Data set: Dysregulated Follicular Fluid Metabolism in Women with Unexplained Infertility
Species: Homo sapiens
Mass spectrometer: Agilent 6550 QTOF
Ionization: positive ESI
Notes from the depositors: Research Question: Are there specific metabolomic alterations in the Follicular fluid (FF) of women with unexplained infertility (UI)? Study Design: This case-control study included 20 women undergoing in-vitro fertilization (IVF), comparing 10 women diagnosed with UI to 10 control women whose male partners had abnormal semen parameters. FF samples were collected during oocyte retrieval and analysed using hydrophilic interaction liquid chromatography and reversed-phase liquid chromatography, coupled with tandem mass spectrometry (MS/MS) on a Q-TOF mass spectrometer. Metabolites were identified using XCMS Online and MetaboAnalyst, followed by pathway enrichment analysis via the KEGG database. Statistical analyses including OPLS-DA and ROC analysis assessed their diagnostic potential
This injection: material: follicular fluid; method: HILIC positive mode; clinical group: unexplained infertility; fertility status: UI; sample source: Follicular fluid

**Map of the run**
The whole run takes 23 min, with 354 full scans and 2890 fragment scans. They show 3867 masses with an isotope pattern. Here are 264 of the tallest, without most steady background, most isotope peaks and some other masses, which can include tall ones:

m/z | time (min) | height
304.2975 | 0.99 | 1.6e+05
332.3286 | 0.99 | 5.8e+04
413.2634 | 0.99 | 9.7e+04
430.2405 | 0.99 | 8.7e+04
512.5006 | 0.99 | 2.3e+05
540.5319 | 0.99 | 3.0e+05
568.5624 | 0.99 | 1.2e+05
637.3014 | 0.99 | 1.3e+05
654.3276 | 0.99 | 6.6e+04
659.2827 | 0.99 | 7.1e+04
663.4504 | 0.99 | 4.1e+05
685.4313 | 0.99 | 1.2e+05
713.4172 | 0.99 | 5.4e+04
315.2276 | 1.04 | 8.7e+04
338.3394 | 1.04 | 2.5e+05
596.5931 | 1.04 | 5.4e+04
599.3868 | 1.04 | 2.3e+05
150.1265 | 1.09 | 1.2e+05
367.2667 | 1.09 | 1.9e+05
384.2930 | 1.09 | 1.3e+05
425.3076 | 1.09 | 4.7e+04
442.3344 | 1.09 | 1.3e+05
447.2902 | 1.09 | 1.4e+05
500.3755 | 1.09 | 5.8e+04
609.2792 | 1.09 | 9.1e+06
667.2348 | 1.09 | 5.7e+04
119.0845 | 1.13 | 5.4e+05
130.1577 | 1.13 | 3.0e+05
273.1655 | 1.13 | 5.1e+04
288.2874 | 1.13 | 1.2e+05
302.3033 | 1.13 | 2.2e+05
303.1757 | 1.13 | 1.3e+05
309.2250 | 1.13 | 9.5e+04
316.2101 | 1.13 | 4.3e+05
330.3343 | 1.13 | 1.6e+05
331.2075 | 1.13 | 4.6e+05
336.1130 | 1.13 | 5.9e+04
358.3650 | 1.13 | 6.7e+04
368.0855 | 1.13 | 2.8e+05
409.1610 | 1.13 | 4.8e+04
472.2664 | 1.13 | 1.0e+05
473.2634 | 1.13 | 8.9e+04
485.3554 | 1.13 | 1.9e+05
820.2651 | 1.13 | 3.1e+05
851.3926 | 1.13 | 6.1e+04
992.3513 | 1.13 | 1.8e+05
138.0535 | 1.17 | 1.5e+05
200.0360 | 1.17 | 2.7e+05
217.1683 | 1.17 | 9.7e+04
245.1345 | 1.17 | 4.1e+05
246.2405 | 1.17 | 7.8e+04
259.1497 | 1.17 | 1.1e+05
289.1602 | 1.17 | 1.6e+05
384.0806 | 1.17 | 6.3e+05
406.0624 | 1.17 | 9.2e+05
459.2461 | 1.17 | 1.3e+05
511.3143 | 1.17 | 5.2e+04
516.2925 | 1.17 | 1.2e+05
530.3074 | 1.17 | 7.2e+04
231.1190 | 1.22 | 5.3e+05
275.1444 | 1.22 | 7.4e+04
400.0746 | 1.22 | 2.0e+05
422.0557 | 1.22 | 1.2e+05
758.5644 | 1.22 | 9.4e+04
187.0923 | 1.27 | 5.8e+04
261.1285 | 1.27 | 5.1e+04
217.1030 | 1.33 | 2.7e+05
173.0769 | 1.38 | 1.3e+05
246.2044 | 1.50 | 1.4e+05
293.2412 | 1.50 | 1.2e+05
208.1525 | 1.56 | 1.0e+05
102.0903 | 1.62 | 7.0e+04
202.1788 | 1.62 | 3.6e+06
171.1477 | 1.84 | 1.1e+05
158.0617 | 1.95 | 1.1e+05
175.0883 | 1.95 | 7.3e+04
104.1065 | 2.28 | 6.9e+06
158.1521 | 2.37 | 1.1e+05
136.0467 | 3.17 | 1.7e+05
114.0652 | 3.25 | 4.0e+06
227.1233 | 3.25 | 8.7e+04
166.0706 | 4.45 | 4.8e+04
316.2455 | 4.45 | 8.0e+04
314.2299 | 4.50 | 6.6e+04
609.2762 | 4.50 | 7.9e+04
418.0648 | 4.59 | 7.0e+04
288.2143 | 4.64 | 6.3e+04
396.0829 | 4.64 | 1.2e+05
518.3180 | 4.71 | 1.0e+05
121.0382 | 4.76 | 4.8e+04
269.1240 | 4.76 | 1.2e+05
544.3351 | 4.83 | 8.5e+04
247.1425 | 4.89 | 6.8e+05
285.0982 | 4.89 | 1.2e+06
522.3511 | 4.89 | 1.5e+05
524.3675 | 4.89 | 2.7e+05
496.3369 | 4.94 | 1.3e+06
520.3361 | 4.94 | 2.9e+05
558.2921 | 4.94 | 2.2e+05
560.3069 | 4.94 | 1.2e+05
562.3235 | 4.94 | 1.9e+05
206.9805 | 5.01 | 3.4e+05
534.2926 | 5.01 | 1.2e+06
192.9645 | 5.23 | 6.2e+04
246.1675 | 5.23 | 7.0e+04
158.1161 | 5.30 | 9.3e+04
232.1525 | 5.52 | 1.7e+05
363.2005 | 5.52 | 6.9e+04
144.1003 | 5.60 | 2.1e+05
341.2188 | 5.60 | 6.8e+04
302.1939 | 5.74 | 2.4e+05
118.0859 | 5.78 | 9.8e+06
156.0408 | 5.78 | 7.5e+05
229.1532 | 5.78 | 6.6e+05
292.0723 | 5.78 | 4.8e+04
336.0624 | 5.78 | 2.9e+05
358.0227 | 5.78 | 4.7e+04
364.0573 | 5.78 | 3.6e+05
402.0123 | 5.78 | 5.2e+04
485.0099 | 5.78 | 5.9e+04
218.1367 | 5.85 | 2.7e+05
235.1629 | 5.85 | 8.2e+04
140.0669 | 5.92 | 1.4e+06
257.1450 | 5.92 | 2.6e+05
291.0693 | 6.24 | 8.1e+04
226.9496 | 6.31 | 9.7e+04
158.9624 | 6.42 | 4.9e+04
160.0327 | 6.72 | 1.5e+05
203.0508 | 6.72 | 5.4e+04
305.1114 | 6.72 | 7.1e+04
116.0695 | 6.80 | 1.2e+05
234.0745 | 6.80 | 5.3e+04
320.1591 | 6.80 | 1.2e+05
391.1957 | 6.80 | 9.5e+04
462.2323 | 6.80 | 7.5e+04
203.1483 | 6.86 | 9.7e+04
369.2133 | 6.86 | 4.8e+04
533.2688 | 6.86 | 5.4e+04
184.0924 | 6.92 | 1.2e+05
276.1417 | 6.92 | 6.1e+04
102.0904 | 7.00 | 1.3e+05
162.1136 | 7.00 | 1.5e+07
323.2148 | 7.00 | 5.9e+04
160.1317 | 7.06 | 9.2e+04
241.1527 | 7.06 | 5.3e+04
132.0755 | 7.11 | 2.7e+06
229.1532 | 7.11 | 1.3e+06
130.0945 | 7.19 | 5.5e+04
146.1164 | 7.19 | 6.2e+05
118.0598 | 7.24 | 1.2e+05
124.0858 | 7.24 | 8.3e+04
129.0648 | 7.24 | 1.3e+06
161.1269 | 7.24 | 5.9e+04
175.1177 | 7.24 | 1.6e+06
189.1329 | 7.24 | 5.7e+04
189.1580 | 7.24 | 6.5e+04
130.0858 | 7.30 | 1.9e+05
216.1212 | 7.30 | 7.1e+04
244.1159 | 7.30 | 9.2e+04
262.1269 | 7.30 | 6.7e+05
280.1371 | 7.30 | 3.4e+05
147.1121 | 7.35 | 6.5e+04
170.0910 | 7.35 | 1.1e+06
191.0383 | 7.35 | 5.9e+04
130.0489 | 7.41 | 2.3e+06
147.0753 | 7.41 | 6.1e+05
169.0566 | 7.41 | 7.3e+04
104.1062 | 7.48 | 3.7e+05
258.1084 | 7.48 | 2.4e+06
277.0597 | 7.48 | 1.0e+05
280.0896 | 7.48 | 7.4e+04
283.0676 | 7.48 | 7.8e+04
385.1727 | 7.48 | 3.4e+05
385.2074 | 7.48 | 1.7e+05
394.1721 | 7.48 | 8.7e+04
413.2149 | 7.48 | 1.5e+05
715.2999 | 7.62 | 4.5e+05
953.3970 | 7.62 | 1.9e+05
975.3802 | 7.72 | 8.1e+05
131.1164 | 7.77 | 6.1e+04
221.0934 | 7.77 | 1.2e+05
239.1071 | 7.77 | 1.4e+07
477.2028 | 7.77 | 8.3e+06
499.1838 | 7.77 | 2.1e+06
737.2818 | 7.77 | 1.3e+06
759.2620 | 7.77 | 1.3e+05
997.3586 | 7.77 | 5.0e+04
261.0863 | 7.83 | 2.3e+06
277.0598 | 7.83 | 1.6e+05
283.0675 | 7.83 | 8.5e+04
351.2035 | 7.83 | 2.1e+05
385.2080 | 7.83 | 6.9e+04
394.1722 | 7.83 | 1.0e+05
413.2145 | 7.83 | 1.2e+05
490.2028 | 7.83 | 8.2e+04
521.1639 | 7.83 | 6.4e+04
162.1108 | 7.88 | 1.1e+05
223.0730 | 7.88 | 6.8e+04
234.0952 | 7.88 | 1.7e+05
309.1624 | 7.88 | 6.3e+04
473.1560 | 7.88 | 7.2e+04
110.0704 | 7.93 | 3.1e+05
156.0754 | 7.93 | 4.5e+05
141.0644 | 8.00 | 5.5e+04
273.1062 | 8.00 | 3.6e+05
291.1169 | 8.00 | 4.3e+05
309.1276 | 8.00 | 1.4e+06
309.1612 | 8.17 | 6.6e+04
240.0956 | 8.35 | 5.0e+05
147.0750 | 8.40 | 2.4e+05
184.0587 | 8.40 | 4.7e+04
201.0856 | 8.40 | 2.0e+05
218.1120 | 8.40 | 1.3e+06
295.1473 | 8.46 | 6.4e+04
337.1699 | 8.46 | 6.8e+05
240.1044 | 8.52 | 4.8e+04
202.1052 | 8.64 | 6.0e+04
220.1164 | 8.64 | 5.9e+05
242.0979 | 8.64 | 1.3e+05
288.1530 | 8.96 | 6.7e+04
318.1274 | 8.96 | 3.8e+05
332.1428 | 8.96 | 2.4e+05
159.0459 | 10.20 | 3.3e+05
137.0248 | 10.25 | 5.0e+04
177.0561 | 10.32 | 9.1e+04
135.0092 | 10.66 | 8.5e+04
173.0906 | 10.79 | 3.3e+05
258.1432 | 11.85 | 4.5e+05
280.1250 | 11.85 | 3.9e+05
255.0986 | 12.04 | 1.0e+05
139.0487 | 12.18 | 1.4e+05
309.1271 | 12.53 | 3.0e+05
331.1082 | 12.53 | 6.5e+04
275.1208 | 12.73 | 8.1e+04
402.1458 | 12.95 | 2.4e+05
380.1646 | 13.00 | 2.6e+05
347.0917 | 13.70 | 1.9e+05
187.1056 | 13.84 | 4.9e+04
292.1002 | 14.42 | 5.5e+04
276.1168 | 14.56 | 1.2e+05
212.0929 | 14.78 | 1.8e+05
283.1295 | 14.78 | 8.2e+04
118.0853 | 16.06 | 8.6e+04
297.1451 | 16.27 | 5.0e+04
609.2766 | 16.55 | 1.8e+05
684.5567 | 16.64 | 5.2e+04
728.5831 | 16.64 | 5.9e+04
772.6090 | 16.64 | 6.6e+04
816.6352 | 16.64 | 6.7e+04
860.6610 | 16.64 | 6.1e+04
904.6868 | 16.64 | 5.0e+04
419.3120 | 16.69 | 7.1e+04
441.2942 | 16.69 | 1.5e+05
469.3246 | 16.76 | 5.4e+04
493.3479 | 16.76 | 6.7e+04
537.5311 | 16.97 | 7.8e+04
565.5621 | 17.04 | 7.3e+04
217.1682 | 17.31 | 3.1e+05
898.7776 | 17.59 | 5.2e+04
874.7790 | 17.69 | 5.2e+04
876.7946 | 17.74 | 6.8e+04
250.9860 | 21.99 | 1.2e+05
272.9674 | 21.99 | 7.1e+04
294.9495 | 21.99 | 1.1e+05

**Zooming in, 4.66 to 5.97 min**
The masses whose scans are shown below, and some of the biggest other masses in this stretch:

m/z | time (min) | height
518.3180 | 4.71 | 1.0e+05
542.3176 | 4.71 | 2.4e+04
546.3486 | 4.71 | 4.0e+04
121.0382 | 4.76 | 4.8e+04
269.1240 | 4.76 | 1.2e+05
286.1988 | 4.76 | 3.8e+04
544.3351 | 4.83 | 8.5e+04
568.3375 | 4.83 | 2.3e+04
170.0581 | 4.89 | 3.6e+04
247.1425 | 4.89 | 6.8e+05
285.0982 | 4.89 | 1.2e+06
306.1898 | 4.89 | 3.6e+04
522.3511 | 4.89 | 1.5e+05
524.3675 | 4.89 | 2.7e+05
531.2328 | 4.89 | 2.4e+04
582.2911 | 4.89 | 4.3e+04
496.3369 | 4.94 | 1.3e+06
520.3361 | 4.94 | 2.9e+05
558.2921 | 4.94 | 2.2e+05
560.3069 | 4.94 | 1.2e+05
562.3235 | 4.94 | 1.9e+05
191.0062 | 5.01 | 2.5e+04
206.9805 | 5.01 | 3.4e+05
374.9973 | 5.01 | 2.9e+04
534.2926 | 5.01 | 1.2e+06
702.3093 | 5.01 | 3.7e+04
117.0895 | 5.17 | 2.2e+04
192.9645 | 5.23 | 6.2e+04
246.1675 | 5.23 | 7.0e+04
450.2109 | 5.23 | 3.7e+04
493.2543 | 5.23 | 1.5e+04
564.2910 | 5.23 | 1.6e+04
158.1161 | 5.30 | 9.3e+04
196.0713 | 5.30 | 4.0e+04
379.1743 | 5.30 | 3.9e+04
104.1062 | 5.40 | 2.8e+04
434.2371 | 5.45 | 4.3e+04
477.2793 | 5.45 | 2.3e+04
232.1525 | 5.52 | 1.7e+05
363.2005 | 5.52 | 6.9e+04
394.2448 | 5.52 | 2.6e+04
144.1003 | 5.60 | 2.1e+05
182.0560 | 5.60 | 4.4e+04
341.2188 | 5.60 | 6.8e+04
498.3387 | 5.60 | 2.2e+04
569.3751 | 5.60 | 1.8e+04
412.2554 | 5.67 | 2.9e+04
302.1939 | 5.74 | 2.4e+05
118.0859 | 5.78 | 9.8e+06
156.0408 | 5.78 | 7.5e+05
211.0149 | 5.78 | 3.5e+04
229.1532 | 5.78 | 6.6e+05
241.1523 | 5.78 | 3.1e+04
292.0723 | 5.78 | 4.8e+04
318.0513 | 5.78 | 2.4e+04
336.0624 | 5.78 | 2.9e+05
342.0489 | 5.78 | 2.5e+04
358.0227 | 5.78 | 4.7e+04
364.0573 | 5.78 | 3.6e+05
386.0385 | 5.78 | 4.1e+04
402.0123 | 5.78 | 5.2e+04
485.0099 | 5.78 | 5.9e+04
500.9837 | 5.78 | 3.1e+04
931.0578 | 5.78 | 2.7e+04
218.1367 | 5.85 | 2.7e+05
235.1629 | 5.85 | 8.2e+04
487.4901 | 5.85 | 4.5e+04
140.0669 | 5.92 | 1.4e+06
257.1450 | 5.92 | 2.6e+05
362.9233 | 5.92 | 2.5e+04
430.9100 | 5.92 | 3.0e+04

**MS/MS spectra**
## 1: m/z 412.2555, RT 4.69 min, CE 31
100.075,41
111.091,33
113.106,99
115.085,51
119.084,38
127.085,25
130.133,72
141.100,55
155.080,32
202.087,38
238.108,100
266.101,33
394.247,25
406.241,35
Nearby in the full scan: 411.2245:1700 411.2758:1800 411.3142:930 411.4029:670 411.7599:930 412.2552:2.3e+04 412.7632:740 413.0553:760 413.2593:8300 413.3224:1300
Low-mass fragments fit 130.133 C6H16N3+, 119.084 C9H11+, 115.085 C5H11N2O+, 113.106 C6H13N2+, 111.091 C6H11N2+. Candidate ion formulas, none certain: C24H34N3O3+, score 0.49.

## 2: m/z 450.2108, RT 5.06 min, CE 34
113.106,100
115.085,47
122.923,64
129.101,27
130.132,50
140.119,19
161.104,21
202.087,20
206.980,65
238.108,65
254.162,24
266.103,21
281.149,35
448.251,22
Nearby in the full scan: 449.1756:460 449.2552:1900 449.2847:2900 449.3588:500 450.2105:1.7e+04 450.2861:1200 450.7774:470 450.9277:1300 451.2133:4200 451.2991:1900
Low-mass fragments fit 130.132 C6H16N3+, 115.085 C5H11N2O+, 113.106 C6H13N2+.

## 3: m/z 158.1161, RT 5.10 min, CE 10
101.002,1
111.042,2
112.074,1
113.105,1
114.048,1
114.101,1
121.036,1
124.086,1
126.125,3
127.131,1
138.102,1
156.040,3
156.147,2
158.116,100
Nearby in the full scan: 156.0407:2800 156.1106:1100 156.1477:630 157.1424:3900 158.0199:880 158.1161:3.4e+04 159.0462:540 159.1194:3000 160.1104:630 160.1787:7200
Tentative composition C8H16NO2+.

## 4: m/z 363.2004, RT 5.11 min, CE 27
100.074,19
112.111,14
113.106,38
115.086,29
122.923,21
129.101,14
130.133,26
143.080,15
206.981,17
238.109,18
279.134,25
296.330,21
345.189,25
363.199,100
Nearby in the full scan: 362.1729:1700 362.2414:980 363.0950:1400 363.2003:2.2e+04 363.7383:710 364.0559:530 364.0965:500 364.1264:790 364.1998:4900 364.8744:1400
Losses from the precursor: H2O to 345.189. Low-mass fragments fit 143.080 C6H11N2O2+, 130.133 C6H16N3+, 115.086 C5H11N2O+, 113.106 C6H13N2+, 112.111 C7H14N+.

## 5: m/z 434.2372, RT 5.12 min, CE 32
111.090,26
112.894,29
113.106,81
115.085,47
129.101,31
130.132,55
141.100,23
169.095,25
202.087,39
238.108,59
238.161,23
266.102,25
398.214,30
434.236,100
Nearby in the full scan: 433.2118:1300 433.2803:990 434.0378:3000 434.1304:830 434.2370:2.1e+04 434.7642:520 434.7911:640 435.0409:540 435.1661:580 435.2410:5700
Losses from the precursor: 2 H2O to 398.214. Low-mass fragments fit 130.132 C6H16N3+, 115.085 C5H11N2O+, 113.106 C6H13N2+.

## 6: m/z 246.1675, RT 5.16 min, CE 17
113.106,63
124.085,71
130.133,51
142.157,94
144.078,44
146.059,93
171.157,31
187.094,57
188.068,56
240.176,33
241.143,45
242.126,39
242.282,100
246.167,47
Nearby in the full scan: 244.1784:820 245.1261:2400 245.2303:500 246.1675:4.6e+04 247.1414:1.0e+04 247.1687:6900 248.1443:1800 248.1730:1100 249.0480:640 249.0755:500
The ion is C12H24NO4+. This scan alone may not settle the call. Much of the strong signal is not assigned to this ion.

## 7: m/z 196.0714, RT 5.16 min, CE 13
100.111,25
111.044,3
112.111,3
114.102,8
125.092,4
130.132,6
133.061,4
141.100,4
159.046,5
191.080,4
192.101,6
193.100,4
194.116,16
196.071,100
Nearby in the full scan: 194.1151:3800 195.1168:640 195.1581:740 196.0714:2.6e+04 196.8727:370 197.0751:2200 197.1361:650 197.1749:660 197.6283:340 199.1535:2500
The ion is C8H15KNO2+. This ion alone may not settle the call.

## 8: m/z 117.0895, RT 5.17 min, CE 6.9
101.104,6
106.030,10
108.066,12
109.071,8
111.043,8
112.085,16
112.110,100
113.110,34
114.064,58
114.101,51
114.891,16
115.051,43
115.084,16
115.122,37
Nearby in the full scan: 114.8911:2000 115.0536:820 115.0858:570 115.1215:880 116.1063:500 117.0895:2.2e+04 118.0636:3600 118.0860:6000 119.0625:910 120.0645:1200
No annotation.

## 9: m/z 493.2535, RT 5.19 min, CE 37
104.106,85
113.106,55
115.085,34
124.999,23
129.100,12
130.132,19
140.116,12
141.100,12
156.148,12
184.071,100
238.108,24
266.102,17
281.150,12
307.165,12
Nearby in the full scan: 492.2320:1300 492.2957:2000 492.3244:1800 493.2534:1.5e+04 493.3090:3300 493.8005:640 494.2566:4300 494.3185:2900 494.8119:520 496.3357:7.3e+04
Low-mass fragments fit 156.148 C8H18N3+, 140.116 C7H14N3+, 130.132 C6H16N3+, 115.085 C5H11N2O+, 113.106 C6H13N2+, 104.106 C5H14NO+. Commonly read as 104.106 (choline), though other structures fit.

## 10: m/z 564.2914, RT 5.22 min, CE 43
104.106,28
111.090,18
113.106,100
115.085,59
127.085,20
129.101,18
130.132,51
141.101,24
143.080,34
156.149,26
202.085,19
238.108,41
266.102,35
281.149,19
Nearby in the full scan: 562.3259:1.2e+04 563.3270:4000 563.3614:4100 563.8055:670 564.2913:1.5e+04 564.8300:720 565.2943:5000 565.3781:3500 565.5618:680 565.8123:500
Low-mass fragments fit 143.080 C6H11N2O2+, 130.132 C6H16N3+, 115.085 C5H11N2O+, 113.106 C6H13N2+, 111.090 C6H11N2+, 104.106 C5H14NO+. Commonly read as 104.106 (choline), though other structures fit.

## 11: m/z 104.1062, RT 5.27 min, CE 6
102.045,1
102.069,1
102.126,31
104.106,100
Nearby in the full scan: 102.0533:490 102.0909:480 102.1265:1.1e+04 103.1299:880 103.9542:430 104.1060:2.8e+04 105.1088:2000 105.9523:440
Tentative composition C5H14NO+. May be an in-source fragment.

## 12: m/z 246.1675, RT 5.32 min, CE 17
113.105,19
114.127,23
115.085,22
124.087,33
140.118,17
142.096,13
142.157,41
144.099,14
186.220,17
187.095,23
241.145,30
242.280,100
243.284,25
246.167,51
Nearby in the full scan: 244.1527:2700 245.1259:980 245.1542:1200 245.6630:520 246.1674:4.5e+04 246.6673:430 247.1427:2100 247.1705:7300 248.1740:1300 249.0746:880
Losses from the precursor: C3H9N to 187.095, C5H8O4 to 114.127. Low-mass fragments fit 142.157 C9H20N+, 114.127 C7H16N+, 113.105 C6H13N2+.

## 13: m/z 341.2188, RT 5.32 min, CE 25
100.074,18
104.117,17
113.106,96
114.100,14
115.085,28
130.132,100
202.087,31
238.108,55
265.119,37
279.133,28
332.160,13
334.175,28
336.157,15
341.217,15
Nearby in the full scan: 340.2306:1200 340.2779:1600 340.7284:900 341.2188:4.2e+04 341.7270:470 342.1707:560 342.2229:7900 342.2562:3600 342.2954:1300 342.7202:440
Low-mass fragments fit 130.132 C6H16N3+, 115.085 C5H11N2O+, 113.106 C6H13N2+, 104.117 C4H14N3+.

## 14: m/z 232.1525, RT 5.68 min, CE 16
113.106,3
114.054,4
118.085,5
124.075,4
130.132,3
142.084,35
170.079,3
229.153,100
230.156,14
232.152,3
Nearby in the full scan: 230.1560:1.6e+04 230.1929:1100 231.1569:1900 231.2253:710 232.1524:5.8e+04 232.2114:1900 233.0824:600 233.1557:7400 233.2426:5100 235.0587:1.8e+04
Tentative composition C11H22NO4+. This scan alone may not settle the call. Much of the strong signal is not assigned to this ion.

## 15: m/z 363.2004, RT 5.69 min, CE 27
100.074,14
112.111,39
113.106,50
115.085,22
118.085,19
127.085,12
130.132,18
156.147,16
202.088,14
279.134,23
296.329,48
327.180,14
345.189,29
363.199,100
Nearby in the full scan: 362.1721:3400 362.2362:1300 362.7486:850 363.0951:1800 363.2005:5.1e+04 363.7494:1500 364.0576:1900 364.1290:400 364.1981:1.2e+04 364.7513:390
Losses from the precursor: H2O to 345.189, 2 H2O to 327.180. Low-mass fragments fit 130.132 C6H16N3+, 118.085 C5H12NO2+, 115.085 C5H11N2O+, 113.106 C6H13N2+, 112.111 C7H14N+.

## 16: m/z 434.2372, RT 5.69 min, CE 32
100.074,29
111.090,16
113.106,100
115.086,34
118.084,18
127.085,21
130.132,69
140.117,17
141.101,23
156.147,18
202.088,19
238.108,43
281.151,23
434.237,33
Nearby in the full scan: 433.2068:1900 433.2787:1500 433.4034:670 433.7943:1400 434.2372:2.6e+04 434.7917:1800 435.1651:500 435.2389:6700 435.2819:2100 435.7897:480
Low-mass fragments fit 156.147 C8H18N3+, 140.117 C7H14N3+, 130.132 C6H16N3+, 115.086 C5H11N2O+, 113.106 C6H13N2+.

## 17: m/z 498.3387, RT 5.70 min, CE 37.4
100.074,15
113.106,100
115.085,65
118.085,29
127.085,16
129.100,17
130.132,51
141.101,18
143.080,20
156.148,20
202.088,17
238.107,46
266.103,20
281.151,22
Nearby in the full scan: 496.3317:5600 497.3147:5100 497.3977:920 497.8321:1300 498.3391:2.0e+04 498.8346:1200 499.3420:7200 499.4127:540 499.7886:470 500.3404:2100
Low-mass fragments fit 156.148 C8H18N3+, 143.080 C6H11N2O2+, 130.132 C6H16N3+, 118.085 C5H12NO2+, 115.085 C5H11N2O+, 113.106 C6H13N2+.

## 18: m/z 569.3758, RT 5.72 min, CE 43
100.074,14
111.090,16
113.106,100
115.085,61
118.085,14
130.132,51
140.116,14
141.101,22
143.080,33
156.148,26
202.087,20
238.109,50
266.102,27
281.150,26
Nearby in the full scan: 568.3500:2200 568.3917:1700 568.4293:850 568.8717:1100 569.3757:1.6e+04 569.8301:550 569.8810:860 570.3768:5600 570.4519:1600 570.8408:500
Low-mass fragments fit 156.148 C8H18N3+, 143.080 C6H11N2O2+, 130.132 C6H16N3+, 118.085 C5H12NO2+, 115.085 C5H11N2O+, 113.106 C6H13N2+.

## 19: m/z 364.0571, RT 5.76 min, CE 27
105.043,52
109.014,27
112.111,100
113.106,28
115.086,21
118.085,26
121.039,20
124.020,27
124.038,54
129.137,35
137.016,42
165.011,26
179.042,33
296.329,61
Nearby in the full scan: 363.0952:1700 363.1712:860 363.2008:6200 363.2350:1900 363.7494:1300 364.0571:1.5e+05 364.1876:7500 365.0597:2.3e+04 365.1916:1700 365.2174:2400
Low-mass fragments fit 129.137 C7H17N2+, 118.085 C5H12NO2+, 115.086 C5H11N2O+, 113.106 C6H13N2+, 112.111 C7H14N+, 105.043 C6H5N2+.

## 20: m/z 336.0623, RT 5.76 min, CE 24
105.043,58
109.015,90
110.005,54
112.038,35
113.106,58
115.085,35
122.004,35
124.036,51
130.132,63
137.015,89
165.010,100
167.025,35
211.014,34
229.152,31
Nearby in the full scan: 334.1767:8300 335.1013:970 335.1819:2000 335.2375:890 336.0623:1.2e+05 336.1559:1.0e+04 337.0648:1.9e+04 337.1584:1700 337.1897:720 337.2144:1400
Low-mass fragments fit 130.132 C6H16N3+, 115.085 C5H11N2O+, 113.106 C6H13N2+, 112.038 C5H6NO2+, 105.043 C6H5N2+.

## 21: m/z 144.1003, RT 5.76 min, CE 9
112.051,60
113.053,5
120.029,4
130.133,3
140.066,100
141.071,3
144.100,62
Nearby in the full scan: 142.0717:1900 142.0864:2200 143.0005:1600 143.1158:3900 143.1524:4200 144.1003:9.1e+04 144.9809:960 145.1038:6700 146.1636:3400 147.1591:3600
The ion is C7H14NO2+. This scan alone may not settle the call.

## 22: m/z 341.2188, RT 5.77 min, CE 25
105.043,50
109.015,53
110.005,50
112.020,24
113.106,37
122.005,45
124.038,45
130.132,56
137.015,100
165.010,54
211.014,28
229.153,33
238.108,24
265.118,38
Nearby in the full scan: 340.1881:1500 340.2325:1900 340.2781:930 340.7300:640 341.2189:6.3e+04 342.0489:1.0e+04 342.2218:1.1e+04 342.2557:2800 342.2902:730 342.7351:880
Low-mass fragments fit 130.132 C6H16N3+, 113.106 C6H13N2+, 105.043 C6H5N2+.

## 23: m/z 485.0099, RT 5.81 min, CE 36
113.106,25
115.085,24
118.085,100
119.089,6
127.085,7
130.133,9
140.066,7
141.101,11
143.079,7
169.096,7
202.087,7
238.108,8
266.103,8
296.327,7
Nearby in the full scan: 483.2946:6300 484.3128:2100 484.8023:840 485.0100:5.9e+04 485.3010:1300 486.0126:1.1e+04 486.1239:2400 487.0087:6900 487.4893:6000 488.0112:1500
Low-mass fragments fit 130.133 C6H16N3+, 118.085 C5H12NO2+, 115.085 C5H11N2O+, 113.106 C6H13N2+.

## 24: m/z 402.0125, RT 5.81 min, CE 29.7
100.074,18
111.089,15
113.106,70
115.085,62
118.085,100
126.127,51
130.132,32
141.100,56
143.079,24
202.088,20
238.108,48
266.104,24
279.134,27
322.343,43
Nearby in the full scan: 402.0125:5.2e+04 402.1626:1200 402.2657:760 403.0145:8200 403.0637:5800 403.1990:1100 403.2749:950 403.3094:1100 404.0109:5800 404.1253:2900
Low-mass fragments fit 130.132 C6H16N3+, 126.127 C8H16N+, 118.085 C5H12NO2+, 113.106 C6H13N2+.

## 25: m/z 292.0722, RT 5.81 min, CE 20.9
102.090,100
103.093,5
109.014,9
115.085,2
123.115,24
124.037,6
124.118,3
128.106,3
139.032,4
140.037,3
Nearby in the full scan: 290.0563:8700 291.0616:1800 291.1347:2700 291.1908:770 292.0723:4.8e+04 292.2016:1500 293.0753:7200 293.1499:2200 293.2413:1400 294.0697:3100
Candidate ion formulas, none certain: C13H14N3O3S+, score 0.43.

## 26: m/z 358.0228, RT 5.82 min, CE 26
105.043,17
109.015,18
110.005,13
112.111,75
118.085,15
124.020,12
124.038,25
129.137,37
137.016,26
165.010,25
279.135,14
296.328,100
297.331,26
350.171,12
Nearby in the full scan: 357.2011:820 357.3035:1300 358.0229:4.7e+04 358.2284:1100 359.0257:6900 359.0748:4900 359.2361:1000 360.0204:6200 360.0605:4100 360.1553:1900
Low-mass fragments fit 129.137 C7H17N2+, 118.085 C5H12NO2+, 112.111 C7H14N+, 105.043 C6H5N2+.

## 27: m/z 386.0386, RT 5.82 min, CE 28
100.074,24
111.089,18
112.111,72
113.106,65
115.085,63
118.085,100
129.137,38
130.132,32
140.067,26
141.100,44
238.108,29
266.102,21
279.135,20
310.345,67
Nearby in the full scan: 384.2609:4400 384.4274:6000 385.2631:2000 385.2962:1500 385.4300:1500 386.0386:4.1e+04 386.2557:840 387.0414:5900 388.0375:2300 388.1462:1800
Low-mass fragments fit 129.137 C7H17N2+, 118.085 C5H12NO2+, 115.085 C5H11N2O+, 113.106 C6H13N2+, 112.111 C7H14N+.

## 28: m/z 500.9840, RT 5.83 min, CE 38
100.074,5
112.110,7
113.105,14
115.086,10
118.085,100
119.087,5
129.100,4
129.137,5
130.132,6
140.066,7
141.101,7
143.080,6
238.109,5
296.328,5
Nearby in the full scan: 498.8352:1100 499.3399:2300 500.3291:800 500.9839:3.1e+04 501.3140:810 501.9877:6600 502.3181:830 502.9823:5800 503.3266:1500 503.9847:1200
Low-mass fragments fit 143.080 C6H11N2O2+, 130.132 C6H16N3+, 129.137 C7H17N2+, 118.085 C5H12NO2+, 115.086 C5H11N2O+, 113.105 C6H13N2+.

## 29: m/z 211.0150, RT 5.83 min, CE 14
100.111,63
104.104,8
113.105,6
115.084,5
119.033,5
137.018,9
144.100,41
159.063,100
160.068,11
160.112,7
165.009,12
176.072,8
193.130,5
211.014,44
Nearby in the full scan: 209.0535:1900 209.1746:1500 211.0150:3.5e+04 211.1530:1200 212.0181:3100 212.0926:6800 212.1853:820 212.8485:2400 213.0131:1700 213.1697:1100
Losses from the precursor: CH2O2 to 165.009.

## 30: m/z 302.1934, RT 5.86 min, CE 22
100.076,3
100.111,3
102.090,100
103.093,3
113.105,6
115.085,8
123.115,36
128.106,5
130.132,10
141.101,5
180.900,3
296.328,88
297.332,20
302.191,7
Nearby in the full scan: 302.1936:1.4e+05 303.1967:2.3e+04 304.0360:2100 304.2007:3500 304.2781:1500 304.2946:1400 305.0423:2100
Tentative composition C15H28NO5+.
Peak assignments: 102.090 C5H12NO+ | 123.115 C9H15+ | 128.106 C7H14NO+ | 302.191 C15H28NO5+ precursor

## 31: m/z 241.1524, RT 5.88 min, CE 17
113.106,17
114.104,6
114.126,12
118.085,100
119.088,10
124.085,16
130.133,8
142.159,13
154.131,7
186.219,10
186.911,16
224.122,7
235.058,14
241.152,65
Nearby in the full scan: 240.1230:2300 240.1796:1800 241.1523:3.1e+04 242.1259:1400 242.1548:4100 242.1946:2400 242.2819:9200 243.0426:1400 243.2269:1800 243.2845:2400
Tentative composition C12H21N2O3+.
Peak assignments: 113.106 C6H13N2+ | 114.126 C7H16N+ | 118.085 C5H12NO2+ | 142.159 C9H20N+ | 241.152 C12H21N2O3+ precursor

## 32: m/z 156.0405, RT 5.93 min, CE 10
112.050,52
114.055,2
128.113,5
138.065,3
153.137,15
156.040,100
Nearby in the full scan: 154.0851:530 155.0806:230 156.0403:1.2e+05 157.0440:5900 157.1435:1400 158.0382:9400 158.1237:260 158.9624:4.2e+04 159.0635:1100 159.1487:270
Tentative composition C3H11NO4P+.

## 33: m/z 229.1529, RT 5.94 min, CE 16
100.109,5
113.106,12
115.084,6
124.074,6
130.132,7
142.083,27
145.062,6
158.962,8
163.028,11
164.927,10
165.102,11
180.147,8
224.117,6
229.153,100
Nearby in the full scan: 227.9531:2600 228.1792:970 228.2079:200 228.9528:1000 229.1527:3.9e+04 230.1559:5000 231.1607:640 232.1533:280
Tentative composition C11H21N2O3+. This scan alone may not settle the call.

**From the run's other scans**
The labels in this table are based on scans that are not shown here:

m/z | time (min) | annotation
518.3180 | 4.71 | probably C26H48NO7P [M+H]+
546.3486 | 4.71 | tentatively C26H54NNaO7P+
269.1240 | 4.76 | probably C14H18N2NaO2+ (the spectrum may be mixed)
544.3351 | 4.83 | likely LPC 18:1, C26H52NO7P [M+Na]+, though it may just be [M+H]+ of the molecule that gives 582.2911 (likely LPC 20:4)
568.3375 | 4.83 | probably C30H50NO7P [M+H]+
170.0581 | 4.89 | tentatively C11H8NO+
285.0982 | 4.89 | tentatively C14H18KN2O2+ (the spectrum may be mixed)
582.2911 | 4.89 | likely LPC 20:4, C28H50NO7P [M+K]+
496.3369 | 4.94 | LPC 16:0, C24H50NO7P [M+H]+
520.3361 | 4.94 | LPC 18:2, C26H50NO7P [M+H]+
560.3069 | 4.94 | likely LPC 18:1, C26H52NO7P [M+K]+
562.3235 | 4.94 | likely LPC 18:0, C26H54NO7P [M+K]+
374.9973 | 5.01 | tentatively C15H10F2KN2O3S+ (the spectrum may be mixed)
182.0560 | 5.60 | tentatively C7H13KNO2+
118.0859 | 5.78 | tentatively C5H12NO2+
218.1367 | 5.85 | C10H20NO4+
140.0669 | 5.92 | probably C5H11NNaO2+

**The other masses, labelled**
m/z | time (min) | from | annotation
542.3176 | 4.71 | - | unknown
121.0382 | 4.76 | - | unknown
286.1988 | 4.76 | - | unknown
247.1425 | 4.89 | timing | probably [M+H]+ of the molecule that gives 285.0982 (tentatively C14H18N2O2)
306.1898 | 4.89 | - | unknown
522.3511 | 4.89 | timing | probably [M+H]+ of the molecule that gives 560.3069 (likely LPC 18:1)
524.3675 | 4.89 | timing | probably [M+H]+ of the molecule that gives 562.3235 (likely LPC 18:0)
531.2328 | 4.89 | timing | probably [2M+K]+ of the molecule that gives 285.0982 (tentatively C14H18N2O2)
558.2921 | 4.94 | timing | probably [M+K]+ of the molecule that gives 520.3361 (LPC 18:2)
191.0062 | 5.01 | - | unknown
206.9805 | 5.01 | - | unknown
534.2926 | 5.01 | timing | probably [M+K]+ of the molecule that gives 496.3369 (LPC 16:0)
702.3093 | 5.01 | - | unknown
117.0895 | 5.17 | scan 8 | unknown
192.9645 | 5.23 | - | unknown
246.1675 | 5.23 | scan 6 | probably C12H24NO4+ (the spectrum may be mixed)
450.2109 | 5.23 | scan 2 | unknown
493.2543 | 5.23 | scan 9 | unknown
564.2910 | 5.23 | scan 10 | unknown
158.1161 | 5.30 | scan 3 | tentatively C8H16NO2+
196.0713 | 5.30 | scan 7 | probably C8H15KNO2+
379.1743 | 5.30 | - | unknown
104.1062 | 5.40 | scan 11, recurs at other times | tentatively C5H14NO+ (perhaps background, or a peak's tail)
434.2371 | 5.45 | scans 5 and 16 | unknown
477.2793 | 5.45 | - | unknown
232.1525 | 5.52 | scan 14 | tentatively C11H22NO4+ (the spectrum may be mixed)
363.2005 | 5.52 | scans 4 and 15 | unknown
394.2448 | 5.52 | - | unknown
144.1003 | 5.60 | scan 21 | probably C7H14NO2+
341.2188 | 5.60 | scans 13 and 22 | unknown
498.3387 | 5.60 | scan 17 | unknown
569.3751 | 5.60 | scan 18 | unknown
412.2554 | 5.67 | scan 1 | unknown
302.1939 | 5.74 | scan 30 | tentatively C15H28NO5+
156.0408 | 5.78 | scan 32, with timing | tentatively C3H11NO4P+, though it may just be [M+K]+ of the molecule that gives 118.0859 (tentatively C5H11NO2)
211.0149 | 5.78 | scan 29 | unknown
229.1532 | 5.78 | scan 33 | tentatively C11H21N2O3+
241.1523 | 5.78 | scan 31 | tentatively C12H21N2O3+
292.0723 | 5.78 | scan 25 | unknown
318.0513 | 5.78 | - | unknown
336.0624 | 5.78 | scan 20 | unknown
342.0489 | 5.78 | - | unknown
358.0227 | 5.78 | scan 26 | unknown
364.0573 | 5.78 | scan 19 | unknown
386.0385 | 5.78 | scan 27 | unknown
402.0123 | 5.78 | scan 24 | unknown
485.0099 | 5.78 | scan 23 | unknown
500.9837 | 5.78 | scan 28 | unknown
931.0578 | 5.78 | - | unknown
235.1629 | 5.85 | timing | probably [2M+H]+ of the molecule that gives 118.0859 (tentatively C5H11NO2)
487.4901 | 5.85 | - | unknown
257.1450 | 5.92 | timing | probably [2M+Na]+ of the molecule that gives 140.0669 (C5H11NO2)
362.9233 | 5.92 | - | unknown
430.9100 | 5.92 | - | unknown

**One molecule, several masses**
- At 4.89 min, 3 masses probably come from one molecule, C14H18N2O2: 285.0982 [M+K]+, 247.1425 [M+H]+ and 531.2328 [2M+K]+.
- At 4.94 min, 2 masses probably come from one molecule, LPC 16:0 (C24H50NO7P): 496.3369 [M+H]+ and 534.2926 [M+K]+.
- At 4.94 min, 2 masses probably come from one molecule, LPC 18:2 (C26H50NO7P): 520.3361 [M+H]+ and 558.2921 [M+K]+.
- At 4.94 min, 2 masses probably come from one molecule, likely LPC 18:0 (C26H54NO7P): 562.3235 [M+K]+ and 524.3675 [M+H]+.
- At 4.94 min, 2 masses probably come from one molecule, likely LPC 18:1 (C26H52NO7P): 560.3069 [M+K]+ and 522.3511 [M+H]+.
- At 5.78 min, 2 masses probably come from one molecule, C5H11NO2: 118.0859 [M+H]+ and 235.1629 [2M+H]+.
- At 5.92 min, 2 masses probably come from one molecule, C5H11NO2: 140.0669 [M+Na]+ and 257.1450 [2M+Na]+.